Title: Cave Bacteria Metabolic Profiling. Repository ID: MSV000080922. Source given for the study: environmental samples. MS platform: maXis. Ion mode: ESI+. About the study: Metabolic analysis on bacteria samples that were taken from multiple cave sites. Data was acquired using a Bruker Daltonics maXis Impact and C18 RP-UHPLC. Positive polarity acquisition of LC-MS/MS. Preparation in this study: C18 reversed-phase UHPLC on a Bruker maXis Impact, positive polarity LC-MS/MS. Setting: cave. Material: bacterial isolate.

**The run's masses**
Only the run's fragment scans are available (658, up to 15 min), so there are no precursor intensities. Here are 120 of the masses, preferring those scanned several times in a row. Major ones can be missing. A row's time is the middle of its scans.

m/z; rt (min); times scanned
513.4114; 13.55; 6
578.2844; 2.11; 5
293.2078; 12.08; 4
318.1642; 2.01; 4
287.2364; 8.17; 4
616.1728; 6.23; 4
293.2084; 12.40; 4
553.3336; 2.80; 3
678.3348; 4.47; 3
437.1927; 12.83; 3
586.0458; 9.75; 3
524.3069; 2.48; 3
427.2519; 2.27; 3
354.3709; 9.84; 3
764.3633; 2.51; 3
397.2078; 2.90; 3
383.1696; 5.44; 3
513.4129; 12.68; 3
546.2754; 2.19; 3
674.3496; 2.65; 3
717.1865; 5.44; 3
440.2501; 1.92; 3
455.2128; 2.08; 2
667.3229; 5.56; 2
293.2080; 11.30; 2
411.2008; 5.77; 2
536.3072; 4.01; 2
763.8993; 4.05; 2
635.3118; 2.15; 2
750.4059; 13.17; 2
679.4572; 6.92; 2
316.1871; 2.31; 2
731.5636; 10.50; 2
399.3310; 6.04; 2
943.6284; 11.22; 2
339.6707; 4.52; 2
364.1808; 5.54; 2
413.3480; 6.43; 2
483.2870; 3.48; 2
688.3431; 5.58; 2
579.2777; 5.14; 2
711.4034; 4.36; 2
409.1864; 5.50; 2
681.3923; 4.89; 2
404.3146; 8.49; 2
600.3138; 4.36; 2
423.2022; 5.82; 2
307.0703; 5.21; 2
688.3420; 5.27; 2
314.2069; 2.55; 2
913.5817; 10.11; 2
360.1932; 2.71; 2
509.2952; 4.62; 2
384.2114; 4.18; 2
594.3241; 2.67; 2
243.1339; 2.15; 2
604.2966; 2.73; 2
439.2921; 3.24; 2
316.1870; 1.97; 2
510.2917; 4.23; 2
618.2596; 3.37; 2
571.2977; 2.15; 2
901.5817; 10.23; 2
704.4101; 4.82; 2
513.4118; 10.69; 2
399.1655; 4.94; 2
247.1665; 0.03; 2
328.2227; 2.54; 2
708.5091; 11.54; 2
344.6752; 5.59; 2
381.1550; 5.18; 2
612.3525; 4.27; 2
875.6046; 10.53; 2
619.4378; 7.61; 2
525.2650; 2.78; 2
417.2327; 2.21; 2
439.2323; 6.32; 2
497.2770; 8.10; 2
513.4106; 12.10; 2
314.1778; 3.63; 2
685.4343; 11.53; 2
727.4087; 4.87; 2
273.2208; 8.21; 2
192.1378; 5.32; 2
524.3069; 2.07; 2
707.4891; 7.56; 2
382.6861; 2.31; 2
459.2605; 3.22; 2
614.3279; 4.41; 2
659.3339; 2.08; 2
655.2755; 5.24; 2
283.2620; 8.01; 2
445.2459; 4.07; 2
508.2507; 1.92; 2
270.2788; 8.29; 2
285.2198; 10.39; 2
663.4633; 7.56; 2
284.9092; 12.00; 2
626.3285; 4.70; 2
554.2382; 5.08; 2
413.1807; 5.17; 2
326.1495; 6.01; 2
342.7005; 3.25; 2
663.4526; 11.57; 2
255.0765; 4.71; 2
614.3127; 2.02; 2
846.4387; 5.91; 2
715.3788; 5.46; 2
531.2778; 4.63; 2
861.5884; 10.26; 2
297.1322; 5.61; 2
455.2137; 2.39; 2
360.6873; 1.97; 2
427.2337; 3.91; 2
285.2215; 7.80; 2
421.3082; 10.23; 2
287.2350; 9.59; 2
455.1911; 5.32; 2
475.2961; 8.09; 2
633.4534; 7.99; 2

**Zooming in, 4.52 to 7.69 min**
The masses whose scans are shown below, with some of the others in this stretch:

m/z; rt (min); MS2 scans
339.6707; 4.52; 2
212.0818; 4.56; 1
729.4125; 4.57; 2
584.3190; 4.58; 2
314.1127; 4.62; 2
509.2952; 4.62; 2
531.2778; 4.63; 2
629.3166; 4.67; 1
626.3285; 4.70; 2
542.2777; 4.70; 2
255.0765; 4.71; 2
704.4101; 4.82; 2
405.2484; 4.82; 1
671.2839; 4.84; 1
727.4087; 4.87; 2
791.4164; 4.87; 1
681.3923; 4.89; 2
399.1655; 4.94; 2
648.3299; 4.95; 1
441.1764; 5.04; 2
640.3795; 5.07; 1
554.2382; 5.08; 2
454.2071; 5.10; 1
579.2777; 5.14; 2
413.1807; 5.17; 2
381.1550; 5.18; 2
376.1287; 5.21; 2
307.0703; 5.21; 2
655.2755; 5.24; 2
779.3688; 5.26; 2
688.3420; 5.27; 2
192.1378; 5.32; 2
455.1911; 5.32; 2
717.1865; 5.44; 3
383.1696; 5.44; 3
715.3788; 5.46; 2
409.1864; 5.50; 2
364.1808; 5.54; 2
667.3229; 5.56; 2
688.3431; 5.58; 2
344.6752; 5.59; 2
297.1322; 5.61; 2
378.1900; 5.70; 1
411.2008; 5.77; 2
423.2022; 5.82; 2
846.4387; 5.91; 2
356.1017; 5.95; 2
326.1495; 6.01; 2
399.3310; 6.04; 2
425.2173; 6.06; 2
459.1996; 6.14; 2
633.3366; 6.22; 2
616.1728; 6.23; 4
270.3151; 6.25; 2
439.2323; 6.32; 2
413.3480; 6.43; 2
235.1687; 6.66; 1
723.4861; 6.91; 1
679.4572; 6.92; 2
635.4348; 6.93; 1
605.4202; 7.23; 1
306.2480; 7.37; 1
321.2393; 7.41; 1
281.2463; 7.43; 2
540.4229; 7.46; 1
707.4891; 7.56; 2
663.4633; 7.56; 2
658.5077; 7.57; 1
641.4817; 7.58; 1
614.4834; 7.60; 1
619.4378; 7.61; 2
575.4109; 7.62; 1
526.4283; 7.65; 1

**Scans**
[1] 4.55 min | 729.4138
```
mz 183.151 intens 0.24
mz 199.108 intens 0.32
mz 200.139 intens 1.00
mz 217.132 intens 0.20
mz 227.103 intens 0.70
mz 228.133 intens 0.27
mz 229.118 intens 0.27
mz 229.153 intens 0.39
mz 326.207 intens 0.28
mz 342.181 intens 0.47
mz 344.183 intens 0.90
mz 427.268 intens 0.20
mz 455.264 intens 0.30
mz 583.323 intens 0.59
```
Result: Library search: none. Formula: undetermined.

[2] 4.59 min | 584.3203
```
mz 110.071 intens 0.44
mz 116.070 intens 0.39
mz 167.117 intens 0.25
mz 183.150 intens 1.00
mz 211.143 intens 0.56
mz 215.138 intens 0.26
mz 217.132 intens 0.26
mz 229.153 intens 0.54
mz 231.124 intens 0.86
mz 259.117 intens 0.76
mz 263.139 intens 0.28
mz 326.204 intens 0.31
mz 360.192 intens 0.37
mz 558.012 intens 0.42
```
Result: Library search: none. Formula: undetermined. By mass alone: 116.070 C5H10NO2+.

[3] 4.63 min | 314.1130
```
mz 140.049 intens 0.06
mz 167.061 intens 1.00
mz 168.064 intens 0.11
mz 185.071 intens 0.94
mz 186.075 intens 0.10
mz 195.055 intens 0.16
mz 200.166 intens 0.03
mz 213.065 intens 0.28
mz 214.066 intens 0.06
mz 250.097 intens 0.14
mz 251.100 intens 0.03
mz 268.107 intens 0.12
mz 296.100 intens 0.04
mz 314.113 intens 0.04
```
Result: Tentatively CC(O)C(NC(=O)c1cc2c(cn1)[nH]c1ccccc12)C(=O)O (C16H15N3O4, [M+H]+).
Chance of each structure for C16H15N3O4 [M+H]+:
0.61 CC(O)C(NC(=O)c1cc2c(cn1)[nH]c1ccccc12)C(=O)O
0.04 CC(O)C(NC(=O)c1nccc2c1[nH]c1ccccc12)C(=O)O (in silico)
0.35 something else
Peaks:
140.049 C10H6N+ loss of C6H10N2O4
167.061 C11H7N2+ loss of C5H9NO4
185.071 C11H9N2O+ loss of C5H7NO3
195.055 C12H7N2O+ loss of C4H9NO3
213.065 C12H9N2O2+ loss of C4H7NO2
250.097 C15H12N3O+ loss of CH2O2 + H2O
268.107 C15H14N3O2+ loss of CH2O2
314.113 C16H16N3O4+ (precursor)

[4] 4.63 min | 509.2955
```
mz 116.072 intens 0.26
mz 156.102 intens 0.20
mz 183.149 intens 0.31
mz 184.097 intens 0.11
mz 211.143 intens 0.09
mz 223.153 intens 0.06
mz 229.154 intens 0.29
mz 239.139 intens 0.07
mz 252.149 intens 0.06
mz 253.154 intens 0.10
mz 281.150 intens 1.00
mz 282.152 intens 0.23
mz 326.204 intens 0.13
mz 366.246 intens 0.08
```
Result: C25H41N4O7+; most likely C25H40N4O7 as [M+H]+. No structure assigned. Likely class: Polypeptides.
Peaks:
116.072 C5H10NO2+
156.102 C8H14NO2+
183.149 C10H19N2O+
184.097 C9H14NO3+
211.143 C11H19N2O2+
229.154 C11H21N2O3+
239.139 C12H19N2O3+
252.149 C16H18N3+
253.154 C13H21N2O3+
281.150 C14H21N2O4+

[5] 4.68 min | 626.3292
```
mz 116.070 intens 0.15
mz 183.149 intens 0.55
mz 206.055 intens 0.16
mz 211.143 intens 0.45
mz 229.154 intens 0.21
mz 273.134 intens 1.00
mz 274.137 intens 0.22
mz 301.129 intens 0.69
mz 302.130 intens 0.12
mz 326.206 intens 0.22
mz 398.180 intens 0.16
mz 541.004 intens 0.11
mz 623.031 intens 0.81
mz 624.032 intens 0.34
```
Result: C31H44N7O7+; most likely C31H43N7O7 as [M+H]+. No structure assigned.
Peaks:
116.070 C5H10NO2+
183.149 C10H19N2O+
206.055 C9H8N3O3+
211.143 C11H19N2O2+
229.154 C11H21N2O3+

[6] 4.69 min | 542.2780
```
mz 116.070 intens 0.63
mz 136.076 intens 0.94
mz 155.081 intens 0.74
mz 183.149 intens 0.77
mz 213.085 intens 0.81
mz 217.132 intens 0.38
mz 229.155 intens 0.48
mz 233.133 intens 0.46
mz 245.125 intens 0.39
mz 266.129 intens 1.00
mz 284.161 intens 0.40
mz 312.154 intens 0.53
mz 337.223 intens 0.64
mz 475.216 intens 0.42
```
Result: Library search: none. Tentative formulas, best first: C31H41KN3O3+ 0.64. If right, neutral C31H41N3O3, [M+K]+. If C31H41KN3O3+: assigned ions: 475.216 C30H32KN2O+, 337.223 C17H34KN2O2+, 284.161 C13H27KNO3+, 245.125 C9H22KN2O3+, 229.155 C11H21N2O3+, 217.132 C13H17N2O+, 183.149 C10H19N2O+, 155.081 C7H11N2O2+, 136.076 C8H10NO+, 116.070 C5H10NO2+.

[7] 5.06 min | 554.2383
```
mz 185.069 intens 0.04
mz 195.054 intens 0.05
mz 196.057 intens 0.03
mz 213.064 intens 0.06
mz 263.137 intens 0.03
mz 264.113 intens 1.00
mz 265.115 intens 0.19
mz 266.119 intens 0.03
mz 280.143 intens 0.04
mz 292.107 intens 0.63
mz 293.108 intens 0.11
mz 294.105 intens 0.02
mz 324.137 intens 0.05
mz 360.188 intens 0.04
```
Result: Tentative composition C31H32N5O5+.
Peaks:
264.113 C16H14N3O+

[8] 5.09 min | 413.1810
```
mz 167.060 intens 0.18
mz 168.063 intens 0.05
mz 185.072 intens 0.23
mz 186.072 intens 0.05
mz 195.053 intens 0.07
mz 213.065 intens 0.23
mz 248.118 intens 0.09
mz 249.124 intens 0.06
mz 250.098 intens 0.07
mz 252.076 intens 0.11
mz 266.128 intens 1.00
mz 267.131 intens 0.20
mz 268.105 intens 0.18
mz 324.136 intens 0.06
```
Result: Likely CC(C)C(NC(=O)c1cc2c(cn1)[nH]c1ccccc12)C(=O)NC(C(=O)O)C(C)O or a close isomer (C21H24N4O5, [M+H]+). Likely class: Carboxylic acids and derivatives.
Peaks:
167.060 C11H7N2+
185.072 C11H9N2O+
213.065 C12H9N2O2+
248.118 C16H14N3+ loss of C5H11NO5
249.124 C13H17N2O3+ loss of C8H8N2O2
250.098 C15H12N3O+ loss of C6H13NO4
252.076 C14H10N3O2+ loss of C7H15NO3
266.128 C16H16N3O+ loss of C5H9NO4
324.136 C18H18N3O3+ loss of C3H7NO2

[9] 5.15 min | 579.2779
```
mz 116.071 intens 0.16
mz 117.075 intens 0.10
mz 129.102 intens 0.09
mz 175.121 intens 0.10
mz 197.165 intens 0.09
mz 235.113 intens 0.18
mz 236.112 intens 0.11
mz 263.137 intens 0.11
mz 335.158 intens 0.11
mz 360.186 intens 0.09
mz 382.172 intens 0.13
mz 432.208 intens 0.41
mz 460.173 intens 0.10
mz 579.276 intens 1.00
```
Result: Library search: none. Formula: undetermined. By mass alone: 116.071 C5H10NO2+.

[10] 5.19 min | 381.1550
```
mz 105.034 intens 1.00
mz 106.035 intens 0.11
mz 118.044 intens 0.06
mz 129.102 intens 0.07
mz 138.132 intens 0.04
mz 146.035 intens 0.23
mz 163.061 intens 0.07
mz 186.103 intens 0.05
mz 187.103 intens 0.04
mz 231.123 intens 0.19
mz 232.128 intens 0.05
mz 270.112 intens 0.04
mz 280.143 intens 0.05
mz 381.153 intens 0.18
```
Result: Tentative composition C17H26NaO8+. This spectrum alone may not be enough to confirm it.
Peaks:
105.034 C7H5O+
163.061 C6H11O5+
231.123 C11H19O5+ loss of C6H7NaO3
381.153 C17H26NaO8+ (precursor)

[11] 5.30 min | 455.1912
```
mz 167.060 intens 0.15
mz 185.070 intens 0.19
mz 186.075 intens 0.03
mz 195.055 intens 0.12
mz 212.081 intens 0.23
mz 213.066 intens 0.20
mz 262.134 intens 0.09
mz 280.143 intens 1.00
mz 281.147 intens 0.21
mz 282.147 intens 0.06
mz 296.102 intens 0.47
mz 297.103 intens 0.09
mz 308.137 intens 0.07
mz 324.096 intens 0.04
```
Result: Tentative composition C23H27N4O6+.
Peaks:
167.060 C11H7N2+
185.070 C11H9N2O+
195.055 C12H7N2O+
212.081 C12H10N3O+
213.066 C12H9N2O2+
262.134 C17H16N3+ loss of C6H11NO6
280.143 C17H18N3O+ loss of C6H9NO5
296.102 C16H14N3O3+ loss of C7H13NO3
324.096 C17H14N3O4+ loss of C6H13NO2

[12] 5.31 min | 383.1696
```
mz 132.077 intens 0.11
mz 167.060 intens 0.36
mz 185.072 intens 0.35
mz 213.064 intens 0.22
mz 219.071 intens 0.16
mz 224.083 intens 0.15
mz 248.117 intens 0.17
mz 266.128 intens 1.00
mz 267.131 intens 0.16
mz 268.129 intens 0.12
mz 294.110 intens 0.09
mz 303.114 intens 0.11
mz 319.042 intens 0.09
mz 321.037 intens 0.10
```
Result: Tentatively CC(NC(=O)C(NC(=O)c1cc2c(cn1)[nH]c1ccccc12)C(C)C)C(=O)O or a related isomer (C20H22N4O4, [M+H]+). Likely class: Carboxylic acids and derivatives. This scan alone may not settle the call.
Peaks:
132.077 C4H10N3O2+
167.060 C11H7N2+
185.072 C11H9N2O+ loss of C9H14N2O3
224.083 C13H10N3O+ loss of C7H13NO3
248.117 C16H14N3+ loss of C4H9NO4
266.128 C16H16N3O+ loss of C4H7NO3
294.110 C18H16NO3+ loss of C2H7N3O
303.114 C19H15N2O2+

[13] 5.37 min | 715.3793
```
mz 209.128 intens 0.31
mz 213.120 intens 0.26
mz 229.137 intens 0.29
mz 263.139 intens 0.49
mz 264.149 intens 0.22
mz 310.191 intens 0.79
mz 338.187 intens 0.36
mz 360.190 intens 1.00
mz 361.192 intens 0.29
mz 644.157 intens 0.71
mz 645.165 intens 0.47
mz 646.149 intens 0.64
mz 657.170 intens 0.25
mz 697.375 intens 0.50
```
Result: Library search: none. Formula: undetermined. Neutral losses: H2O to 697.375.

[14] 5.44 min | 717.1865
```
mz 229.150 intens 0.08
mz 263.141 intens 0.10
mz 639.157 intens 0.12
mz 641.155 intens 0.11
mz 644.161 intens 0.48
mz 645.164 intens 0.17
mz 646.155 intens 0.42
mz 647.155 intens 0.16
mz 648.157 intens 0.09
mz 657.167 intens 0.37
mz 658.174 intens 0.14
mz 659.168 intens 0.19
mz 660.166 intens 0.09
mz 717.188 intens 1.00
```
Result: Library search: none. Formula: undetermined. Neutral losses: C2H4O2 to 657.167.

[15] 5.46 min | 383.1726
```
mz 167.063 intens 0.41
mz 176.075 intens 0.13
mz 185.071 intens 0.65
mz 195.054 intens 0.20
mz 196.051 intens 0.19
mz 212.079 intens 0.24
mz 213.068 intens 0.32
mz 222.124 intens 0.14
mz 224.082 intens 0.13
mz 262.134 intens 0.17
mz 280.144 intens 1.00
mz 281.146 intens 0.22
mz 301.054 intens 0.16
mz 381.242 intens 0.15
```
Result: C20H23N4O4+; most likely C20H22N4O4 as [M+H]+. No structure assigned. This scan alone may not settle the call.
Chance of each structure for C20H22N4O4 [M+H]+:
0.47 CC(NC(=O)C(NC(=O)c1cc2c(cn1)[nH]c1ccccc12)C(C)C)C(=O)O
0.53 something else
Peaks:
185.071 C11H9N2O+ loss of C9H14N2O3
195.054 C12H7N2O+ loss of C8H16N2O3
196.051 C11H6N3O+ loss of C9H17NO3
222.124 C11H16N3O2+ loss of C9H7NO2
224.082 C13H10N3O+ loss of C7H13NO3
262.134 C17H16N3+ loss of C3H7NO4
280.144 C17H18N3O+ loss of C3H5NO3

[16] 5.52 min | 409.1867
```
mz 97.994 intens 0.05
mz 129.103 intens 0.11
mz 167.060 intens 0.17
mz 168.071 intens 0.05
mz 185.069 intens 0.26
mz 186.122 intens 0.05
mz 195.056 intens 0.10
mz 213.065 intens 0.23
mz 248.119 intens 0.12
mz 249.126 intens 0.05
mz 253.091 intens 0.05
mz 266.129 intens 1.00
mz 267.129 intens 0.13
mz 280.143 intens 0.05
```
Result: Tentatively CC(C)C(NC(=O)c1cc2c(cn1)[nH]c1ccccc12)C(=O)N1CCCC1C(=O)O or a related isomer (C22H24N4O4, [M+H]+). This scan alone may not settle the call.
Peaks:
129.103 C6H13N2O+
167.060 C11H7N2+
186.122 C8H16N3O2+
195.056 C12H7N2O+
248.119 C16H14N3+ loss of C6H11NO4
253.091 C10H13N4O4+ loss of C12H12
266.129 C16H16N3O+ loss of C6H9NO3
280.143 C17H18N3O+ loss of C5H7NO3

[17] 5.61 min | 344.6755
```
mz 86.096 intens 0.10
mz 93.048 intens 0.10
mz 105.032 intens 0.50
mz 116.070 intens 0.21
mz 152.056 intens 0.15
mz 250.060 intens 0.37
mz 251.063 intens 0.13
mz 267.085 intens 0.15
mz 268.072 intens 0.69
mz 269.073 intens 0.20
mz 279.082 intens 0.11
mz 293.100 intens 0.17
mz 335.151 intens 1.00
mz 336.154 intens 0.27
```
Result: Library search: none. Formula: undetermined. By mass alone: 116.070 C5H10NO2+, 86.096 C5H12N+.

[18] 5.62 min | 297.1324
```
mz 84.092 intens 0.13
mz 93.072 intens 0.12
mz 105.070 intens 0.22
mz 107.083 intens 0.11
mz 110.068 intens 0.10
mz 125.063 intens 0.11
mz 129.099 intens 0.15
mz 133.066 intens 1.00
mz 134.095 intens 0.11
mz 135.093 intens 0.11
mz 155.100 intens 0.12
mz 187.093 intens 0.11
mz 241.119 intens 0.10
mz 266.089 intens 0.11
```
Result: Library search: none. Formula: undetermined. Neutral losses: CH5N to 266.089.

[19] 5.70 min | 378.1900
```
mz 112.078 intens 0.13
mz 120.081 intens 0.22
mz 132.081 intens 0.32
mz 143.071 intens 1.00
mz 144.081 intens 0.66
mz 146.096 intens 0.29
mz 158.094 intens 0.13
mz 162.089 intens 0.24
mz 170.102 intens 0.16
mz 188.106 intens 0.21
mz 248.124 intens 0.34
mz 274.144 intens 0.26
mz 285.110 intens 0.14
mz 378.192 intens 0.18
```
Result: Likely C=C(C)C(=O)OCC(O)CN(CC(O)COC(=O)C(=C)C)c1ccccc1 (C20H27NO6, [M+H]+).
Chance of each structure for C20H27NO6 [M+H]+:
0.79 C=C(C)C(=O)OCC(O)CN(CC(O)COC(=O)C(=C)C)c1ccccc1
0.21 something else
Peaks:
120.081 C8H10N+
132.081 C9H10N+
143.071 C7H11O3+ from *CC(O)COC(=O)C(=C)C
144.081 C10H10N+
146.096 C10H12N+
188.106 C12H14NO+ loss of C8H14O5
274.144 C16H20NO3+ loss of C4H8O3
285.110 C17H17O4+
378.192 C20H28NO6+ (precursor)

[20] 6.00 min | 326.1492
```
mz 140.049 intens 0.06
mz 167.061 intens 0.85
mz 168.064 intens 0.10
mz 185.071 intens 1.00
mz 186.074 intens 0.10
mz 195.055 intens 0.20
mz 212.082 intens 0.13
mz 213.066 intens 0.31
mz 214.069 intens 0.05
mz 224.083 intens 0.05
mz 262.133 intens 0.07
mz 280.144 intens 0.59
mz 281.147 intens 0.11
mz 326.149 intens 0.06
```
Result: C18H20N3O3+; most likely C18H19N3O3 as [M+H]+. No structure assigned.
Chance of each structure for C18H19N3O3 [M+H]+:
0.12 CCC(C)C(NC(=O)c1cc2c(cn1)[nH]c1ccccc12)C(=O)O
0.09 CCC(C)C(NC(=O)c1nccc2c1[nH]c1ccccc12)C(=O)O (in silico)
0.05 CC(C)CC(NC(=O)c1cc2c(cn1)[nH]c1ccccc12)C(=O)O
0.74 something else
Peaks:
140.049 C10H6N+ loss of C8H14N2O3
167.061 C11H7N2+ loss of C7H13NO3
185.071 C11H9N2O+ loss of C7H11NO2
195.055 C12H7N2O+ loss of C6H13NO2
212.082 C12H10N3O+ loss of C6H10O2
213.066 C12H9N2O2+ loss of C6H11NO
224.083 C13H10N3O+ loss of C5H10O2
262.133 C17H16N3+ loss of CH2O2 + H2O
280.144 C17H18N3O+ loss of CH2O2
326.149 C18H20N3O3+ (precursor)

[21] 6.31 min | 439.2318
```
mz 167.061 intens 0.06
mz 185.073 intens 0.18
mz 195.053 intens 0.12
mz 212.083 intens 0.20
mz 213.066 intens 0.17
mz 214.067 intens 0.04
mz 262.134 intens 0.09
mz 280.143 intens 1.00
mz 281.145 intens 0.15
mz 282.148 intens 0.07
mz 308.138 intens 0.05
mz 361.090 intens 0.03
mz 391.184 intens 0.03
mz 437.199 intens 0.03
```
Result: C24H31N4O4+; most likely C24H30N4O4 as [M+H]+. No structure assigned. Likely class: Carboxylic acids and derivatives.
Peaks:
167.061 C11H7N2+
185.073 C11H9N2O+
212.083 C12H10N3O+
213.066 C12H9N2O2+
262.134 C17H16N3+ loss of C7H15NO4
280.143 C17H18N3O+ loss of C7H13NO3
308.138 C18H18N3O2+ loss of C6H13NO2

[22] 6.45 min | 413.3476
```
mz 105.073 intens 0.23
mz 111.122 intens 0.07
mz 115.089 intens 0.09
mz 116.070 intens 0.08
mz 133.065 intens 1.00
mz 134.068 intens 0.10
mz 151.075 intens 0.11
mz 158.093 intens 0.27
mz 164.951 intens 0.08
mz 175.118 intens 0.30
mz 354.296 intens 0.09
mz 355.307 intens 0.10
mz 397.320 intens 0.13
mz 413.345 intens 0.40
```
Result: Tentative composition C22H45N4O3+.
Chance of each structure for C22H44N4O3 [M+H]+:
0.10 C16:0 N-Acyl Arginine, CCCCCCCCCCCCCCCC(=O)NC(CCCN=C(N)N)C(=O)O
0.90 something else
Peaks:
116.070 C5H10NO2+
133.065 C9H9O+
151.075 C9H11O2+
158.093 C6H12N3O2+
175.118 C6H15N4O2+
354.296 C21H40NO3+ loss of CH5N3
355.307 C19H39N4O2+ loss of C3H6O
397.320 C21H41N4O3+ loss of CH4
413.345 C22H45N4O3+ (precursor)

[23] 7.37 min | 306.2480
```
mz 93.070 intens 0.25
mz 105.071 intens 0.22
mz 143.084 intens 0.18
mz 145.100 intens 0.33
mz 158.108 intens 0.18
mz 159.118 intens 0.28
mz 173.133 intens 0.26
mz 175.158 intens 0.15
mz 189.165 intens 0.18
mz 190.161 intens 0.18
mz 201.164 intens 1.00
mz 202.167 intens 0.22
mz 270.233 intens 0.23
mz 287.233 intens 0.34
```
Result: Tentative composition C20H33O2+. The selected precursor is its M+1 isotope peak.

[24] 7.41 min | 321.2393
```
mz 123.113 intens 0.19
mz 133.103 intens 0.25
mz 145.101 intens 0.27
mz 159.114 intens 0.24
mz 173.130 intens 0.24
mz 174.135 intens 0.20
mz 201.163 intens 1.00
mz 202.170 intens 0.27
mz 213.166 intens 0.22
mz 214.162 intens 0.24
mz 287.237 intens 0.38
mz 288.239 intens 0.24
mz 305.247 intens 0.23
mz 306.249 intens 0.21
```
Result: Tentative composition C20H33O3+. This scan alone may not settle the call.

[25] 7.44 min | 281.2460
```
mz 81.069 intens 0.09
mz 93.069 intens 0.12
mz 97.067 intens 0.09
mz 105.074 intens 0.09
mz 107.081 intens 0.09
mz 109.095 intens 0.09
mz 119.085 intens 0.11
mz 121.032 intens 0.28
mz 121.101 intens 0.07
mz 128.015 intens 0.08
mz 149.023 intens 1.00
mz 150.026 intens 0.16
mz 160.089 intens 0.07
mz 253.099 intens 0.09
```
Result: Tentative composition C18H33O2+. This scan alone may not settle the call. Much of the strong signal is not assigned to this ion.

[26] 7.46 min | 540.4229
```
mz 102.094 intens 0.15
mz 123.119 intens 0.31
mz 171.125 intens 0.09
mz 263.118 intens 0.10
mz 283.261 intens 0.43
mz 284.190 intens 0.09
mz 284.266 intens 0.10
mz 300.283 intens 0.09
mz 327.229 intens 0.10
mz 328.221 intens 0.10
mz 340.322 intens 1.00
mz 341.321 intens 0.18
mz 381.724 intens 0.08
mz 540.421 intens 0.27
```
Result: Tentative composition C31H58NO6+. This scan alone may not settle the call.
Peaks:
283.261 C18H35O2+
340.322 C21H42NO2+
540.421 C31H58NO6+ (precursor)

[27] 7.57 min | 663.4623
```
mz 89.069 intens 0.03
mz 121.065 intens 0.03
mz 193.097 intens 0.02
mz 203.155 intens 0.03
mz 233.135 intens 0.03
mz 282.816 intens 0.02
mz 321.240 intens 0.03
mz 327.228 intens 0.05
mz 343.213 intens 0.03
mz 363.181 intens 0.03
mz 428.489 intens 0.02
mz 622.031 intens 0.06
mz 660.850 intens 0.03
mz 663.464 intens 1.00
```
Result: Tentative composition C33H68NaO11+. Another ion of the same compound would help confirm this.

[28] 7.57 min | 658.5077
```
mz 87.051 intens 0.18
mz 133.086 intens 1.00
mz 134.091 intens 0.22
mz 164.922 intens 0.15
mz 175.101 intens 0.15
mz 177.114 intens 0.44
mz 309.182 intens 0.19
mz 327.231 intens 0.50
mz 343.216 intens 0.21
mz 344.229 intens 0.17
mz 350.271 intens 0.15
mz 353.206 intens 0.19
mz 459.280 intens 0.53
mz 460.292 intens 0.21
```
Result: Tentative composition C33H72NO11+.
Chance of each structure for C33H68O11 [M+NH4]+:
0.20 C13-Alcohol-10-ethoxylate, CCCCCCCCCCCCCOCCOCCOCCOCCOCCOCCOCCOCCOCCOCCO
0.80 something else
Peaks:
133.086 C6H13O3+
177.114 C8H17O4+
309.182 C21H25O2+
327.231 C22H31O2+
350.271 C21H36NO3+
459.280 C20H43O11+ loss of C13H29N

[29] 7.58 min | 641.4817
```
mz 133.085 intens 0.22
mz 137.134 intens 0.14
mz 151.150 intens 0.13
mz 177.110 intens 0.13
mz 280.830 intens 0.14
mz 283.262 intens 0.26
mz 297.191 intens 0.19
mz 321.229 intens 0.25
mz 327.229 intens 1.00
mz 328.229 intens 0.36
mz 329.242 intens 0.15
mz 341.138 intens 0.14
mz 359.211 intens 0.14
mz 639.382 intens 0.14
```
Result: Tentative composition C33H69O11+. Another ion of the same compound would help confirm this.

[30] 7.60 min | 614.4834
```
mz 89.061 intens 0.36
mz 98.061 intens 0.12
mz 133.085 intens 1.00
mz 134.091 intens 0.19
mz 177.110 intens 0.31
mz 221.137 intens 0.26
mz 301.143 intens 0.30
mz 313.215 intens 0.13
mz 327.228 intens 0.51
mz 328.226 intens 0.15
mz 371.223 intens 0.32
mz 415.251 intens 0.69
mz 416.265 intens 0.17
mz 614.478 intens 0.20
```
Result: C31H68NO10+; most likely C31H64O10 as [M+NH4]+. No structure assigned.
Chance of each structure for C31H64O10 [M+NH4]+:
0.35 CCCCCCCCCCCCCOCCOCCOCCOCCOCCOCCOCCOCCOCCO
0.05 CC(C)CCCCCCCCCCOCCOCCOCCOCCOCCOCCOCCOCCOCCO
0.60 something else
Peaks:
89.061 C4H9O2+
133.085 C6H13O3+
221.137 C10H21O5+
313.215 C21H29O2+
328.226 C21H30NO2+
415.251 C18H39O10+ loss of C13H29N
614.478 C31H68NO10+ (precursor)

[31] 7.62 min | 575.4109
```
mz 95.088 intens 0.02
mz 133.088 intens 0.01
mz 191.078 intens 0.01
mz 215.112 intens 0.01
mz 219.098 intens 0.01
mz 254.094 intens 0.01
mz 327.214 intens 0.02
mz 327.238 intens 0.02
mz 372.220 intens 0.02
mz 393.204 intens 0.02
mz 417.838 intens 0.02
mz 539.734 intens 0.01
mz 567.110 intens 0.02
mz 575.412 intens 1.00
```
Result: Tentative composition C29H60NaO9+. Another ion of the same compound would help confirm this.

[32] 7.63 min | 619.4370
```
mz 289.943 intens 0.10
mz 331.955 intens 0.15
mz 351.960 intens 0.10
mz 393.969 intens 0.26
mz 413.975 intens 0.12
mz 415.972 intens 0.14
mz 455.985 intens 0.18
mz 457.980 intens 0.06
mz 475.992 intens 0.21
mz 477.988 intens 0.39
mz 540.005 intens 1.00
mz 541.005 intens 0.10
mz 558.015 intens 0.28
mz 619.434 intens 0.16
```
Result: Appears at about the same time as scan 30, and the two masses fit one molecule, C31H64O10, as [M+NH4]+ there and [M+Na]+ here. So this ion is probably C31H64NaO10+.

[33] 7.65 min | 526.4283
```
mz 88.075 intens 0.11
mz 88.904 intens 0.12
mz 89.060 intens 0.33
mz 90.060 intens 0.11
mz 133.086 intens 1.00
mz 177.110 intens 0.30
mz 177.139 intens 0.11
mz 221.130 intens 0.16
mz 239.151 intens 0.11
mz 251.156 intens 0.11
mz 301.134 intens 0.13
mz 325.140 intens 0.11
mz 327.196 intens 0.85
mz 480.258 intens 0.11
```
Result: C27H60NO8+; most likely C27H56O8 as [M+NH4]+. No structure assigned. Likely class: Organooxygen compounds. This scan alone may not settle the call.
Chance of each structure for C27H56O8 [M+NH4]+:
0.15 CCCCCCCCCCCCCOCCOCCOCCOCCOCCOCCOCCO
0.05 CCCCCCCCCCCC(C)OCCOCCOCCOCCOCCOCCOCCO (in silico)
0.80 something else
Peaks:
239.151 C10H23O6+

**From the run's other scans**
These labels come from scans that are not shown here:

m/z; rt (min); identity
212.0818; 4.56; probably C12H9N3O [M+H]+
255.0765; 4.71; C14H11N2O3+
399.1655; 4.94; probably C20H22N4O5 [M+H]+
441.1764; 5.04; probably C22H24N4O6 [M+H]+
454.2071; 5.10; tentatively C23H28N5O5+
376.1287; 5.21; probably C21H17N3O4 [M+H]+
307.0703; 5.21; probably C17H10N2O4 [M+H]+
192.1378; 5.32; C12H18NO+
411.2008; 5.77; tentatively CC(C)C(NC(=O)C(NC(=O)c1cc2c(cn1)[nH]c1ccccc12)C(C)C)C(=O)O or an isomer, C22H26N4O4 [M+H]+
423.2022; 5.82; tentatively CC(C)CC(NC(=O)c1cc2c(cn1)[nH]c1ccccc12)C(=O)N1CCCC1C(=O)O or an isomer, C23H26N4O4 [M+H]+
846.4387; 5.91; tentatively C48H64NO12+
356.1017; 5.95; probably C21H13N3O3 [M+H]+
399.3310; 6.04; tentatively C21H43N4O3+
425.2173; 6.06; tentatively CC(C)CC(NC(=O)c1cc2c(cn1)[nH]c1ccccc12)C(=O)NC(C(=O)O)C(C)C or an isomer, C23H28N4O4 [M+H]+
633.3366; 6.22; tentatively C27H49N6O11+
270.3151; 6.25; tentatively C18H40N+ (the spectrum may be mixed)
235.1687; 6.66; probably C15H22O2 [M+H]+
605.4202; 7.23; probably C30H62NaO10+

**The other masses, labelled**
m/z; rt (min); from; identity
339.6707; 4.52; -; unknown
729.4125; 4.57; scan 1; unknown
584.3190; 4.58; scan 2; unknown
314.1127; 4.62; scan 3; tentatively CC(O)C(NC(=O)c1cc2c(cn1)[nH]c1ccccc12)C(=O)O, C16H15N3O4 [M+H]+
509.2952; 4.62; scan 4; probably C25H40N4O7 [M+H]+
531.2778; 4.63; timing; probably [M+Na]+ of the molecule that gives 509.2952 (C25H40N4O7)
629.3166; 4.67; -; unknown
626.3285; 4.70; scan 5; probably C31H43N7O7 [M+H]+
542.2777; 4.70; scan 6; unknown
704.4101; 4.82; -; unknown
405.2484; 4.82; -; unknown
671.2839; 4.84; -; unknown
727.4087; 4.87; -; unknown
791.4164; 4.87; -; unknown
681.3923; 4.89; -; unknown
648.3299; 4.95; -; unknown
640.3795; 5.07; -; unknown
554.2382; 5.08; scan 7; tentatively C31H32N5O5+
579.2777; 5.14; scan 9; unknown
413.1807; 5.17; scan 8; likely CC(C)C(NC(=O)c1cc2c(cn1)[nH]c1ccccc12)C(=O)NC(C(=O)O)C(C)O or an isomer, C21H24N4O5 [M+H]+
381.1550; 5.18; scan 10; tentatively C17H26NaO8+
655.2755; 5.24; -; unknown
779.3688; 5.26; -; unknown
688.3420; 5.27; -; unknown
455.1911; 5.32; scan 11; tentatively C23H27N4O6+
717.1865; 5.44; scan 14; unknown
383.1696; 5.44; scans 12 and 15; tentatively CC(NC(=O)C(NC(=O)c1cc2c(cn1)[nH]c1ccccc12)C(C)C)C(=O)O or an isomer, C20H22N4O4 [M+H]+
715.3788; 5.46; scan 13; unknown
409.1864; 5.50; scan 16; tentatively CC(C)C(NC(=O)c1cc2c(cn1)[nH]c1ccccc12)C(=O)N1CCCC1C(=O)O or an isomer, C22H24N4O4 [M+H]+
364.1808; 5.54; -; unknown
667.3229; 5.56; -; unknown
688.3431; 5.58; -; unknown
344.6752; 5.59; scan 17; unknown
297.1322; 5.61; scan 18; unknown
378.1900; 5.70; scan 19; likely C=C(C)C(=O)OCC(O)CN(CC(O)COC(=O)C(=C)C)c1ccccc1, C20H27NO6 [M+H]+
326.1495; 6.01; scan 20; probably C18H19N3O3 [M+H]+
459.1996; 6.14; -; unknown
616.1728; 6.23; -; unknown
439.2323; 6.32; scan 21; probably C24H30N4O4 [M+H]+
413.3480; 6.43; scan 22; tentatively C22H45N4O3+
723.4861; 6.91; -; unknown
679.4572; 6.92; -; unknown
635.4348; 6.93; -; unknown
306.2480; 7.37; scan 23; perhaps an isotope peak of C20H33O2+
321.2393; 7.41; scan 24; tentatively C20H33O3+
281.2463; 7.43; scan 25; tentatively C18H33O2+ (the spectrum may be mixed)
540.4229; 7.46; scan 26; tentatively C31H58NO6+
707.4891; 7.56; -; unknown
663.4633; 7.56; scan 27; tentatively C33H68NaO11+
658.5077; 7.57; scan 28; tentatively C33H72NO11+
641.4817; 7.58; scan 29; tentatively C33H69O11+
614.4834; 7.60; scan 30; probably C31H64O10 [M+NH4]+
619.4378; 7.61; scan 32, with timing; probably [M+Na]+ of the molecule that gives 614.4834 (C31H64O10)
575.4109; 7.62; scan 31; tentatively C29H60NaO9+
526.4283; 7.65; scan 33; probably C27H56O8 [M+NH4]+

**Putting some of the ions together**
- At 4.62 min, 2 masses probably come from one molecule, C25H40N4O7: 509.2952 [M+H]+ and 531.2778 [M+Na]+.
- At 7.60 min, 2 masses probably come from one molecule, C31H64O10: 614.4834 [M+NH4]+ and 619.4378 [M+Na]+.